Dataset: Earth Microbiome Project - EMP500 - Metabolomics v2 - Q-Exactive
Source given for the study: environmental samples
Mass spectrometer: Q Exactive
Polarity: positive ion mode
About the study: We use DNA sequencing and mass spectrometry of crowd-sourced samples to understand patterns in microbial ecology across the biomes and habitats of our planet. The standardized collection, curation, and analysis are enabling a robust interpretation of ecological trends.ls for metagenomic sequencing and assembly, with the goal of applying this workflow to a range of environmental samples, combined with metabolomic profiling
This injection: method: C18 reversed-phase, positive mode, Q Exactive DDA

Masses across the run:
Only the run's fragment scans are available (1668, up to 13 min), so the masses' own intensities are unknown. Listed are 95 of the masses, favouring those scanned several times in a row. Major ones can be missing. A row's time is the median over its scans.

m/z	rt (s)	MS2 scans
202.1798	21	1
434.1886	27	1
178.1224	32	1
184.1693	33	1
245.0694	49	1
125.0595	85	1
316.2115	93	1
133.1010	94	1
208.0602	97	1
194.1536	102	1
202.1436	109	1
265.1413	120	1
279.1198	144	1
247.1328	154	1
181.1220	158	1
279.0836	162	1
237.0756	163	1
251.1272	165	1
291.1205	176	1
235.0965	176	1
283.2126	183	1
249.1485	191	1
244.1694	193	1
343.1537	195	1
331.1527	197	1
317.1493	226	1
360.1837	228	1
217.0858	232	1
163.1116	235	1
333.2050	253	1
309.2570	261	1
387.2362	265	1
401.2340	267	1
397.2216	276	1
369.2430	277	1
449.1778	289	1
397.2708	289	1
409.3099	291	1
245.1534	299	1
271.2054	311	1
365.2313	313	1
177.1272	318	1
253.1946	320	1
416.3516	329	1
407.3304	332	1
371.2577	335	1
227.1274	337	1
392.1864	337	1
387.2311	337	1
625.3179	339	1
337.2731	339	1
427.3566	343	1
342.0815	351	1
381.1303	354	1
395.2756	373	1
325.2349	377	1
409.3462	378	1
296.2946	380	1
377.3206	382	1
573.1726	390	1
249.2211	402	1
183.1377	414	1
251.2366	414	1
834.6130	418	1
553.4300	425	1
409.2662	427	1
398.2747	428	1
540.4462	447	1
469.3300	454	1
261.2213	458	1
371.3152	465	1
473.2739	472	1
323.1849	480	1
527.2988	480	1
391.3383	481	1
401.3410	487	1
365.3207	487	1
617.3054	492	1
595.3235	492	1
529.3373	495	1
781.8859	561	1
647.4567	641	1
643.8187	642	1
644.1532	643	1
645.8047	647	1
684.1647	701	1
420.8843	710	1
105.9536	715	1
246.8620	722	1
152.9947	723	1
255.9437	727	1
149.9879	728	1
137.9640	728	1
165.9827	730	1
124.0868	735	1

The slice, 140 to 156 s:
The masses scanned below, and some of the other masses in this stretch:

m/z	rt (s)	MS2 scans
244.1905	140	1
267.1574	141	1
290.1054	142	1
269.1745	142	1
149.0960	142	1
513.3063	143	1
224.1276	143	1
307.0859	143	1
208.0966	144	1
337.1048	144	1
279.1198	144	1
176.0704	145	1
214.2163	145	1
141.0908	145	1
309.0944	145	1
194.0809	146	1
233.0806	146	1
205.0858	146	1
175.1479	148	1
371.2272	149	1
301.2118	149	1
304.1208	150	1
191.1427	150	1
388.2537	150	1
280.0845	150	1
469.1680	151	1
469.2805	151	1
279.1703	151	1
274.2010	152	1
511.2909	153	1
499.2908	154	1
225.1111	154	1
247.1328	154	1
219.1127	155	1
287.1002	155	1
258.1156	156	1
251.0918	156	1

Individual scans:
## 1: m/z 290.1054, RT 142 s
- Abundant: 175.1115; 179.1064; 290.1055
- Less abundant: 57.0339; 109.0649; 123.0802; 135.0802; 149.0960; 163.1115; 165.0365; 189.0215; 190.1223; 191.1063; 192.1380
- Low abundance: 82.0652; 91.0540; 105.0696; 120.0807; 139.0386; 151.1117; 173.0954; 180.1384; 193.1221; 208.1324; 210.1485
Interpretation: Ranked ion formulas (unconfirmed): C12H20NO5S+ 0.77. The first would be C12H19NO5S as [M+H]+. Assuming C12H20NO5S+: assigned ions: 210.1485 C12H20NO2+, 208.1324 C12H18NO2+, 193.1221 C12H17O2+, 192.1380 C12H18NO+, 191.1063 C12H15O2+, 190.1223 C12H16NO+, 189.0215 C7H9O4S+, 180.1384 C11H18NO+, 179.1064 C11H15O2+, 165.0365 C9H9OS+, 163.1115 C11H15O+, 151.1117 C10H15O+, 149.0960 C10H13O+, 139.0386 C7H7O3+, 135.0802 C9H11O+, 123.0802 C8H11O+, 120.0807 C8H10N+, 109.0649 C7H9O+, 105.0696 C8H9+, 91.0540 C7H7+, 82.0652 C5H8N+, 57.0339 C3H5O+. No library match.

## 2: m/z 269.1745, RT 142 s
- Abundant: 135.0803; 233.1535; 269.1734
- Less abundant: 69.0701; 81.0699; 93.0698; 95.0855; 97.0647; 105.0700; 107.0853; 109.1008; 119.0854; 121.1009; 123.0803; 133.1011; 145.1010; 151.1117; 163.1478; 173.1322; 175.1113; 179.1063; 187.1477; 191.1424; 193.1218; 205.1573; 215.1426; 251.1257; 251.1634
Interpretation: Ion C15H25O4+, likely [M+H]+ of C15H24O4; structure open. Confidence 0.86.
Possible structures for C15H24O4 [M+H]+ (probability): Deoxydihydro-artemisinin, CC1CCC2C(C)C(O)OC3OC4(C)CCC1C32O4, p=0.10; CC1CCC2C(C)COC3OC4(C)CCC1C32OO4, p=0.03; none of these, p=0.87
Peak formulas, by exact mass: 269.1734: C15H25O4+ (precursor); 251.1634: C15H23O3+ loss of H2O; 233.1535: C15H21O2+ loss of 2 H2O; 215.1426: C15H19O+ loss of 3 H2O; 193.1218: C12H17O2+ loss of C3H8O2; 191.1424: C13H19O+ loss of C2H6O3; 187.1477: C14H19+; 179.1063: C11H15O2+ loss of C4H10O2; 175.1113: C12H15O+; 173.1322: C13H17+; 163.1478: C12H19+; 151.1117: C10H15O+; 145.1010: C11H13+; 135.0803: C9H11O+; 123.0803: C8H11O+; 119.0854: C9H11+; 109.1008: C8H13+; 107.0853: C8H11+; 105.0700: C8H9+; 97.0647: C6H9O+; 95.0855: C7H11+; 93.0698: C7H9+; 81.0699: C6H9+; 69.0701: C5H9+

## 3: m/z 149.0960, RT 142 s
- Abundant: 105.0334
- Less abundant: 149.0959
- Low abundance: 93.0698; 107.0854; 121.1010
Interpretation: Composition C10H13O+; not identified further. Confidence 1.00.
Peak formulas, by exact mass: 149.0959: C10H13O+ (precursor); 107.0854: C8H11+ loss of C2H2O; 105.0334: C7H5O+ loss of C3H8; 93.0698: C7H9+ loss of C3H4O

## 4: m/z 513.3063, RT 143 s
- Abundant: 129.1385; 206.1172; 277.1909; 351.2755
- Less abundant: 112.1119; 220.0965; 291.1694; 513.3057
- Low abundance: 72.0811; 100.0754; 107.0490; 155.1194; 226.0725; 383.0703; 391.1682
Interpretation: Ion C28H41N4O5+, likely [M+H]+ of C28H40N4O5; structure open. Confidence 0.70.
Possible structures for C28H42N4O6 [M+H-H2O]+ (probability): Kukoamine A, O=C(CCc1ccc(O)c(O)c1)NCCCNCCCCNCCCNC(=O)CCc1ccc(O)c(O)c1, p=0.10; none of these, p=0.90
Peak formulas, by exact mass: 513.3057: C28H41N4O5+ (precursor); 351.2755: C19H35N4O2+; 291.1694: C16H23N2O3+; 277.1909: C16H25N2O2+; 220.0965: C12H14NO3+; 206.1172: C12H16NO2+; 129.1385: C7H17N2+; 112.1119: C7H14N+; 107.0490: C7H7O+; 100.0754: C5H10NO+; 72.0811: C4H10N+

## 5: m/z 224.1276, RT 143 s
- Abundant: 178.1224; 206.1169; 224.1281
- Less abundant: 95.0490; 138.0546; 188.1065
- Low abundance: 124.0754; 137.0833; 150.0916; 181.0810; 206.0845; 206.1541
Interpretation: Composition C12H18NO3+; not identified further. Confidence 0.99.
Peak formulas, by exact mass: 224.1281: C12H18NO3+ (precursor); 206.1169: C12H16NO2+ loss of H2O; 188.1065: C12H14NO+ loss of 2 H2O; 178.1224: C11H16NO+ loss of CH2O2; 150.0916: C9H12NO+ loss of C3H6O2; 138.0546: C7H8NO2+ loss of C5H10O; 124.0754: C7H10NO+; 95.0490: C6H7O+

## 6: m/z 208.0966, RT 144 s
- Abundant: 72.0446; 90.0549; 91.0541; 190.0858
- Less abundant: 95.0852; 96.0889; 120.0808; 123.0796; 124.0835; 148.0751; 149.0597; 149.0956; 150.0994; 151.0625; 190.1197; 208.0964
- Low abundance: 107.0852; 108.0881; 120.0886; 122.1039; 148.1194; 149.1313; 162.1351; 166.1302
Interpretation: Ion C11H14NO3+, likely [M+H]+ of C11H13NO3; structure open. Confidence 0.93.
Possible structures for C11H13NO3 [M+H]+ (probability): phenylacetylalanine, CC(NC(=O)Cc1ccccc1)C(=O)O, p=0.17; none of these, p=0.83
Peak formulas, by exact mass: 208.0964: C11H14NO3+ (precursor); 190.0858: C11H12NO2+ loss of H2O; 151.0625: C8H9NO2+•; 149.0956: C10H13O+ loss of CHNO2; 149.0597: C9H9O2+ loss of C2H5NO; 148.0751: C9H10NO+ loss of C2H4O2; 123.0796: C8H11O+ loss of C3H3NO2; 120.0808: C8H10N+ loss of C3H4O3; 107.0852: C8H11+; 95.0852: C7H11+; 91.0541: C7H7+; 90.0549: C3H8NO2+; 72.0446: C3H6NO+

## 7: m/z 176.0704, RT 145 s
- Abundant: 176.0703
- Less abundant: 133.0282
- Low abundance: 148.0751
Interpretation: Composition C10H10NO2+; not identified further. Another ion of the same compound would help confirm this. Confidence 0.95.
Peak formulas, by exact mass: 176.0703: C10H10NO2+ (precursor); 148.0751: C9H10NO+ loss of CO; 133.0282: C8H5O2+ loss of C2H5N

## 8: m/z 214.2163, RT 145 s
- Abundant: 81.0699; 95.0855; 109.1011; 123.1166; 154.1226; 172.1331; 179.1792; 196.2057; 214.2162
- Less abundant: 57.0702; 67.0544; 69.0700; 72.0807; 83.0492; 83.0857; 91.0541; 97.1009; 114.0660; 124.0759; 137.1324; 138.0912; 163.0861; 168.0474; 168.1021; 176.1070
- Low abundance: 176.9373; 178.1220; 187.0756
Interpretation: Composition C13H28NO+; not identified further. Confidence 1.00.
Peak formulas, by exact mass: 214.2162: C13H28NO+ (precursor); 196.2057: C13H26N+ loss of H2O; 179.1792: C13H23+ loss of H2O + NH3; 137.1324: C10H17+; 109.1011: C8H13+; 97.1009: C7H13+; 95.0855: C7H11+; 83.0857: C6H11+; 83.0492: C5H7O+; 81.0699: C6H9+; 72.0807: C4H10N+; 69.0700: C5H9+; 67.0544: C5H7+; 57.0702: C4H9+

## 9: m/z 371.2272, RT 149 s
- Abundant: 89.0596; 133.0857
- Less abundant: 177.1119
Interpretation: Composition C16H35O9+; not identified further. Confidence 0.99. Likely class: Organooxygen compounds.
Peak formulas, by exact mass: 177.1119: C8H17O4+; 89.0596: C4H9O2+

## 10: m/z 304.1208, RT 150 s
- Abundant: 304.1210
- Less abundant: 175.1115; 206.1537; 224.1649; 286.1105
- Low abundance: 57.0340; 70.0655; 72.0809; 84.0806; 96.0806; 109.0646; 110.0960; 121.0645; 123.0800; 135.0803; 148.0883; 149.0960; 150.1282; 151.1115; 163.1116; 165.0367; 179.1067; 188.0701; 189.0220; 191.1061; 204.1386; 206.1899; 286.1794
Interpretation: Ion C13H22NO5S+, likely [M+H]+ of C13H21NO5S; structure open. Confidence 0.77.
Peak formulas, by exact mass: 304.1210: C13H22NO5S+ (precursor); 286.1105: C13H20NO4S+ loss of H2O; 224.1649: C13H22NO2+ loss of SO3; 206.1537: C13H20NO+ loss of H2O4S; 204.1386: C13H18NO+; 191.1061: C12H15O2+; 189.0220: C7H9O4S+; 188.0701: C11H10NO2+; 179.1067: C11H15O2+; 175.1115: C12H15O+; 165.0367: C9H9OS+; 163.1116: C11H15O+; 151.1115: C10H15O+; 150.1282: C10H16N+; 149.0960: C10H13O+; 148.0883: C10H12O+•; 135.0803: C9H11O+; 123.0800: C8H11O+; 121.0645: C8H9O+; 110.0960: C7H12N+; 109.0646: C7H9O+; 96.0806: C6H10N+; 84.0806: C5H10N+; 72.0809: C4H10N+; 70.0655: C4H8N+; 57.0340: C3H5O+

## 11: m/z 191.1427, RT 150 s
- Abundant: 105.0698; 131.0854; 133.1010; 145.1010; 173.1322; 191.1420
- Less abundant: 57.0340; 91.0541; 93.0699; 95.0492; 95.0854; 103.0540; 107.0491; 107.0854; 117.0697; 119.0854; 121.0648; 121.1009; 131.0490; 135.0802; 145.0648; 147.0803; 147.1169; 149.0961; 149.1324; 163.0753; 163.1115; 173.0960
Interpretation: Composition C13H19O+; not identified further. Confidence 1.00.
Peak formulas, by exact mass: 191.1420: C13H19O+ (precursor); 173.1322: C13H17+ loss of H2O; 163.1115: C11H15O+ loss of C2H4; 149.1324: C11H17+ loss of C2H2O; 149.0961: C10H13O+ loss of C3H6; 147.1169: C11H15+ loss of C2H4O; 147.0803: C10H11O+ loss of C3H8; 145.1010: C11H13+ loss of C2H6O; 135.0802: C9H11O+ loss of C4H8; 131.0854: C10H11+ loss of C3H8O; 121.0648: C8H9O+ loss of C5H10; 119.0854: C9H11+ loss of C4H8O; 117.0697: C9H9+ loss of C4H10O; 107.0854: C8H11+ loss of C5H8O; 107.0491: C7H7O+ loss of C6H12; 105.0698: C8H9+ loss of C5H10O; 103.0540: C8H7+ loss of C5H12O; 95.0854: C7H11+ loss of C6H8O; 95.0492: C6H7O+ loss of C7H12; 93.0699: C7H9+ loss of C6H10O; 91.0541: C7H7+; 57.0340: C3H5O+

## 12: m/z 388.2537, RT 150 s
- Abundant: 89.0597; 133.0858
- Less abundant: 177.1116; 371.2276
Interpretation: [M+NH4]+ of C16H34O9, probably Octaethylene glycol, OCCOCCOCCOCCOCCOCCOCCOCCO. Confidence 0.90. Likely class: Organooxygen compounds.
Possible structures for C16H34O9 [M+NH4]+ (probability): Octaethylene glycol, OCCOCCOCCOCCOCCOCCOCCOCCO, p=0.90; none of these, p=0.10
Peak formulas, by exact mass: 371.2276: C16H35O9+ loss of NH3; 177.1116: C8H17O4+ from *CCOCCOCCOCCO; 89.0597: C4H9O2+ from *CCOCCO

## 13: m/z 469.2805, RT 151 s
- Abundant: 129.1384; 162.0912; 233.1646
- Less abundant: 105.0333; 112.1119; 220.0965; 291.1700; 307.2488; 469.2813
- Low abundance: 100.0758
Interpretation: Ion C26H37N4O4+, likely [M+H]+ of C26H36N4O4; structure open. Confidence 0.91. Likely class: Benzene and substituted derivatives.
Peak formulas, by exact mass: 469.2813: C26H37N4O4+ (precursor); 307.2488: C17H31N4O+; 291.1700: C16H23N2O3+; 233.1646: C14H21N2O+; 220.0965: C12H14NO3+; 162.0912: C10H12NO+; 129.1384: C7H17N2+; 112.1119: C7H14N+; 105.0333: C7H5O+; 100.0758: C5H10NO+

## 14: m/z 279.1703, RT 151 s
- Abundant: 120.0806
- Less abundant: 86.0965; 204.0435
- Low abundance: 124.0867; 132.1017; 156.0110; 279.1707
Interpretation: Ion C15H23N2O3+, likely [M+H]+ of C15H22N2O3; structure open. Confidence 0.90. Likely class: Carboxylic acids and derivatives.
Possible structures for C15H22N2O3 [M+H]+ (probability): H-Leu-Phe-OH, CC(C)CC(N)C(=O)NC(Cc1ccccc1)C(=O)O, p=0.12; H-Phe-Leu-OH, CC(C)CC(NC(=O)C(N)Cc1ccccc1)C(=O)O, p=0.06; H-Ile-Phe, CCC(C)C(N)C(=O)NC(Cc1ccccc1)C(=O)O, p=0.05; Phenylalanylisoleucine, CCC(C)C(NC(=O)C(N)Cc1ccccc1)C(=O)O, p=0.03; none of these, p=0.74
Peak formulas, by exact mass: 279.1707: C15H23N2O3+ (precursor); 132.1017: C6H14NO2+; 120.0806: C8H10N+; 86.0965: C5H12N+

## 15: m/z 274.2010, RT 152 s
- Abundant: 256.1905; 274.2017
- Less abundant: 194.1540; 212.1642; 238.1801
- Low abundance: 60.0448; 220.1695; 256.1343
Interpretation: Ion C14H28NO4+, likely [M+H]+ of C14H27NO4; structure open. Confidence 0.94.
Peak formulas, by exact mass: 274.2017: C14H28NO4+ (precursor); 256.1905: C14H26NO3+ loss of H2O; 238.1801: C14H24NO2+ loss of 2 H2O; 220.1695: C14H22NO+ loss of 3 H2O; 212.1642: C12H22NO2+ loss of C2H6O2; 194.1540: C12H20NO+; 60.0448: C2H6NO+

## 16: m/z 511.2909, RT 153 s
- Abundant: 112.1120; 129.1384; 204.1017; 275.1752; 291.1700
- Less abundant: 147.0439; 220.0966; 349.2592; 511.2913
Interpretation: Ion C28H39N4O5+, likely [M+H]+ of C28H38N4O5; structure open. Confidence 0.98. Likely class: Cinnamic acids and derivatives.
Possible structures for C28H38N4O5 [M+H]+ (probability): NCCCNCCCCNCCCN(C(=O)C=Cc1ccc(O)cc1)C(=O)C=Cc1ccc(O)c(O)c1, p=0.27; O=C(C=Cc1ccc(O)cc1)NCCCNCCCCNCCCNC(=O)C=Cc1ccc(O)c(O)c1 (in silico), p=0.07; none of these, p=0.66
Peak formulas, by exact mass: 511.2913: C28H39N4O5+ (precursor); 349.2592: C19H33N4O2+; 291.1700: C16H23N2O3+; 275.1752: C16H23N2O2+; 220.0966: C12H14NO3+; 204.1017: C12H14NO2+; 147.0439: C9H7O2+; 129.1384: C7H17N2+; 112.1120: C7H14N+

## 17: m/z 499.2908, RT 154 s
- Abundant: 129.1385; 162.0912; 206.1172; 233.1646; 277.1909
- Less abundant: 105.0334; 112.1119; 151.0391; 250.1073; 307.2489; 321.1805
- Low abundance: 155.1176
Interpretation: Best ion formula, uncertain: C27H39N4O5+. Another ion of the same compound would help confirm this. Confidence 0.60.
Peak formulas, by exact mass: 321.1805: C17H25N2O4+; 307.2489: C17H31N4O+; 277.1909: C16H25N2O2+; 250.1073: C13H16NO4+; 233.1646: C14H21N2O+; 206.1172: C12H16NO2+; 162.0912: C10H12NO+; 155.1176: C8H15N2O+; 151.0391: C8H7O3+; 129.1385: C7H17N2+; 112.1119: C7H14N+; 105.0334: C7H5O+

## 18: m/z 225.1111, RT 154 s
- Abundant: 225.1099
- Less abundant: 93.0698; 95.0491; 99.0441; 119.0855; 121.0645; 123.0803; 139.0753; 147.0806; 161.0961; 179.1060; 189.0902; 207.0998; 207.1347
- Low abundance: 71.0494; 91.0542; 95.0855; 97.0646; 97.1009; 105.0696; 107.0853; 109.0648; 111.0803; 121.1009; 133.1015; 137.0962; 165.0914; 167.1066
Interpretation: Precursor loses H2O to 207.0998, 2 H2O to 189.0902, CH2O2 to 179.1060, CH2O2 + H2O to 161.0961. By mass alone: 167.1066 C10H15O2+, 139.0753 C8H11O2+, 137.0962 C9H13O+, 123.0803 C8H11O+, 121.0645 C8H9O+, 119.0855 C9H11+, 111.0803 C7H11O+, 109.0648 C7H9O+, 107.0853 C8H11+, 105.0696 C8H9+, 99.0441 C5H7O2+, 97.1009 C7H13+, 97.0646 C6H9O+, 95.0855 C7H11+, 95.0491 C6H7O+, 93.0698 C7H9+, 91.0542 C7H7+, 71.0494 C4H7O+. No formula scored well. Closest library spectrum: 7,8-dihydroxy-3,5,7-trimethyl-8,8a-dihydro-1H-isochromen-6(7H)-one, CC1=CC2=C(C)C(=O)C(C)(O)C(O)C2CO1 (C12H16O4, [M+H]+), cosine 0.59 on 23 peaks; too weak to name it. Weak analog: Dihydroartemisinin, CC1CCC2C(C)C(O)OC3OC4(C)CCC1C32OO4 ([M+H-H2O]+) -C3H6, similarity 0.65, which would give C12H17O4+.

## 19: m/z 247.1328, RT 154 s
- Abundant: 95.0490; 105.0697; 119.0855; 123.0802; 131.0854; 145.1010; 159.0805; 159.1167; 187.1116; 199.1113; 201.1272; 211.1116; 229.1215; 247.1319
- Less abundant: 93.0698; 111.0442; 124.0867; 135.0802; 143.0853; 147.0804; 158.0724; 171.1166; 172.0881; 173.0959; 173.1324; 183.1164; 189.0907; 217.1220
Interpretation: Composition C15H19O3+; not identified further. Confidence 1.00.
Peak formulas, by exact mass: 247.1319: C15H19O3+ (precursor); 229.1215: C15H17O2+ loss of H2O; 217.1220: C14H17O2+ loss of CH2O; 211.1116: C15H15O+ loss of 2 H2O; 201.1272: C14H17O+ loss of CH2O2; 199.1113: C14H15O+ loss of CH4O2; 189.0907: C12H13O2+ loss of C3H6O; 187.1116: C13H15O+ loss of C2H4O2; 183.1164: C14H15+ loss of CH2O2 + H2O; 173.1324: C13H17+ loss of C2H2O3; 173.0959: C12H13O+ loss of C3H6O2; 172.0881: C12H12O+•; 171.1166: C13H15+ loss of C2H4O3; 159.1167: C12H15+ loss of C3H4O3; 159.0805: C11H11O+ loss of C4H8O2; 158.0724: C11H10O+•; 147.0804: C10H11O+; 145.1010: C11H13+; 143.0853: C11H11+; 135.0802: C9H11O+; 131.0854: C10H11+; 123.0802: C8H11O+; 119.0855: C9H11+; 111.0442: C6H7O2+; 105.0697: C8H9+; 95.0490: C6H7O+; 93.0698: C7H9+

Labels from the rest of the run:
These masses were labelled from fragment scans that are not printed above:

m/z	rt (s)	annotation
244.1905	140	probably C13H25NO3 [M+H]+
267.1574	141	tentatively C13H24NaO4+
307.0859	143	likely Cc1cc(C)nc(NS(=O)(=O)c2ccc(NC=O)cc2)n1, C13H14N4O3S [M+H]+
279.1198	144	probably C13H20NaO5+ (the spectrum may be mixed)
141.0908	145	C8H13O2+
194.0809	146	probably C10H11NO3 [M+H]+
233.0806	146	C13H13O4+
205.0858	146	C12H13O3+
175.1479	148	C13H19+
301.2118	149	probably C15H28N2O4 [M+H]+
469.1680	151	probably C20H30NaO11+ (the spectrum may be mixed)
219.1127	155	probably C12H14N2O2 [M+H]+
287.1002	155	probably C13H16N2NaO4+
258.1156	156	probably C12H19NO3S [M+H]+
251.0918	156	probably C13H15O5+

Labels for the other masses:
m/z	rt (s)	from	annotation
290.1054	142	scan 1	unlabelled
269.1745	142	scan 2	probably C15H24O4 [M+H]+
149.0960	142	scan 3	C10H13O+
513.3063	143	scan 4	probably C28H40N4O5 [M+H]+
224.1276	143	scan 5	C12H18NO3+
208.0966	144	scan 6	probably C11H13NO3 [M+H]+
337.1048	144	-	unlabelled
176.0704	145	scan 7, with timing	probably [M+H-H2O]+ of the molecule that gives 194.0809 (C10H11NO3)
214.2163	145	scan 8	C13H28NO+
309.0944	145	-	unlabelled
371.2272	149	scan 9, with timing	probably [M+H]+ of the molecule that gives 388.2537 (likely Octaethylene glycol), usually a lab contaminant
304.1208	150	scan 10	probably C13H21NO5S [M+H]+
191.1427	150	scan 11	C13H19O+
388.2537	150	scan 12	likely Octaethylene glycol, C16H34O9 [M+NH4]+, usually a lab contaminant
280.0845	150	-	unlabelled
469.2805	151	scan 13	probably C26H36N4O4 [M+H]+
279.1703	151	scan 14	probably C15H22N2O3 [M+H]+
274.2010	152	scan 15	probably C14H27NO4 [M+H]+
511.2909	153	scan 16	probably C28H38N4O5 [M+H]+
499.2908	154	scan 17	tentatively C27H39N4O5+
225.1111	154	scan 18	unlabelled
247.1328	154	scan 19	C15H19O3+

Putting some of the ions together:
- At 146 s, 2 masses probably come from one molecule, C10H11NO3: 194.0809 [M+H]+ and 176.0704 [M+H-H2O]+.
- At 150 s, 2 masses probably come from one molecule, likely Octaethylene glycol (C16H34O9), usually a lab contaminant: 388.2537 [M+NH4]+ and 371.2272 [M+H]+.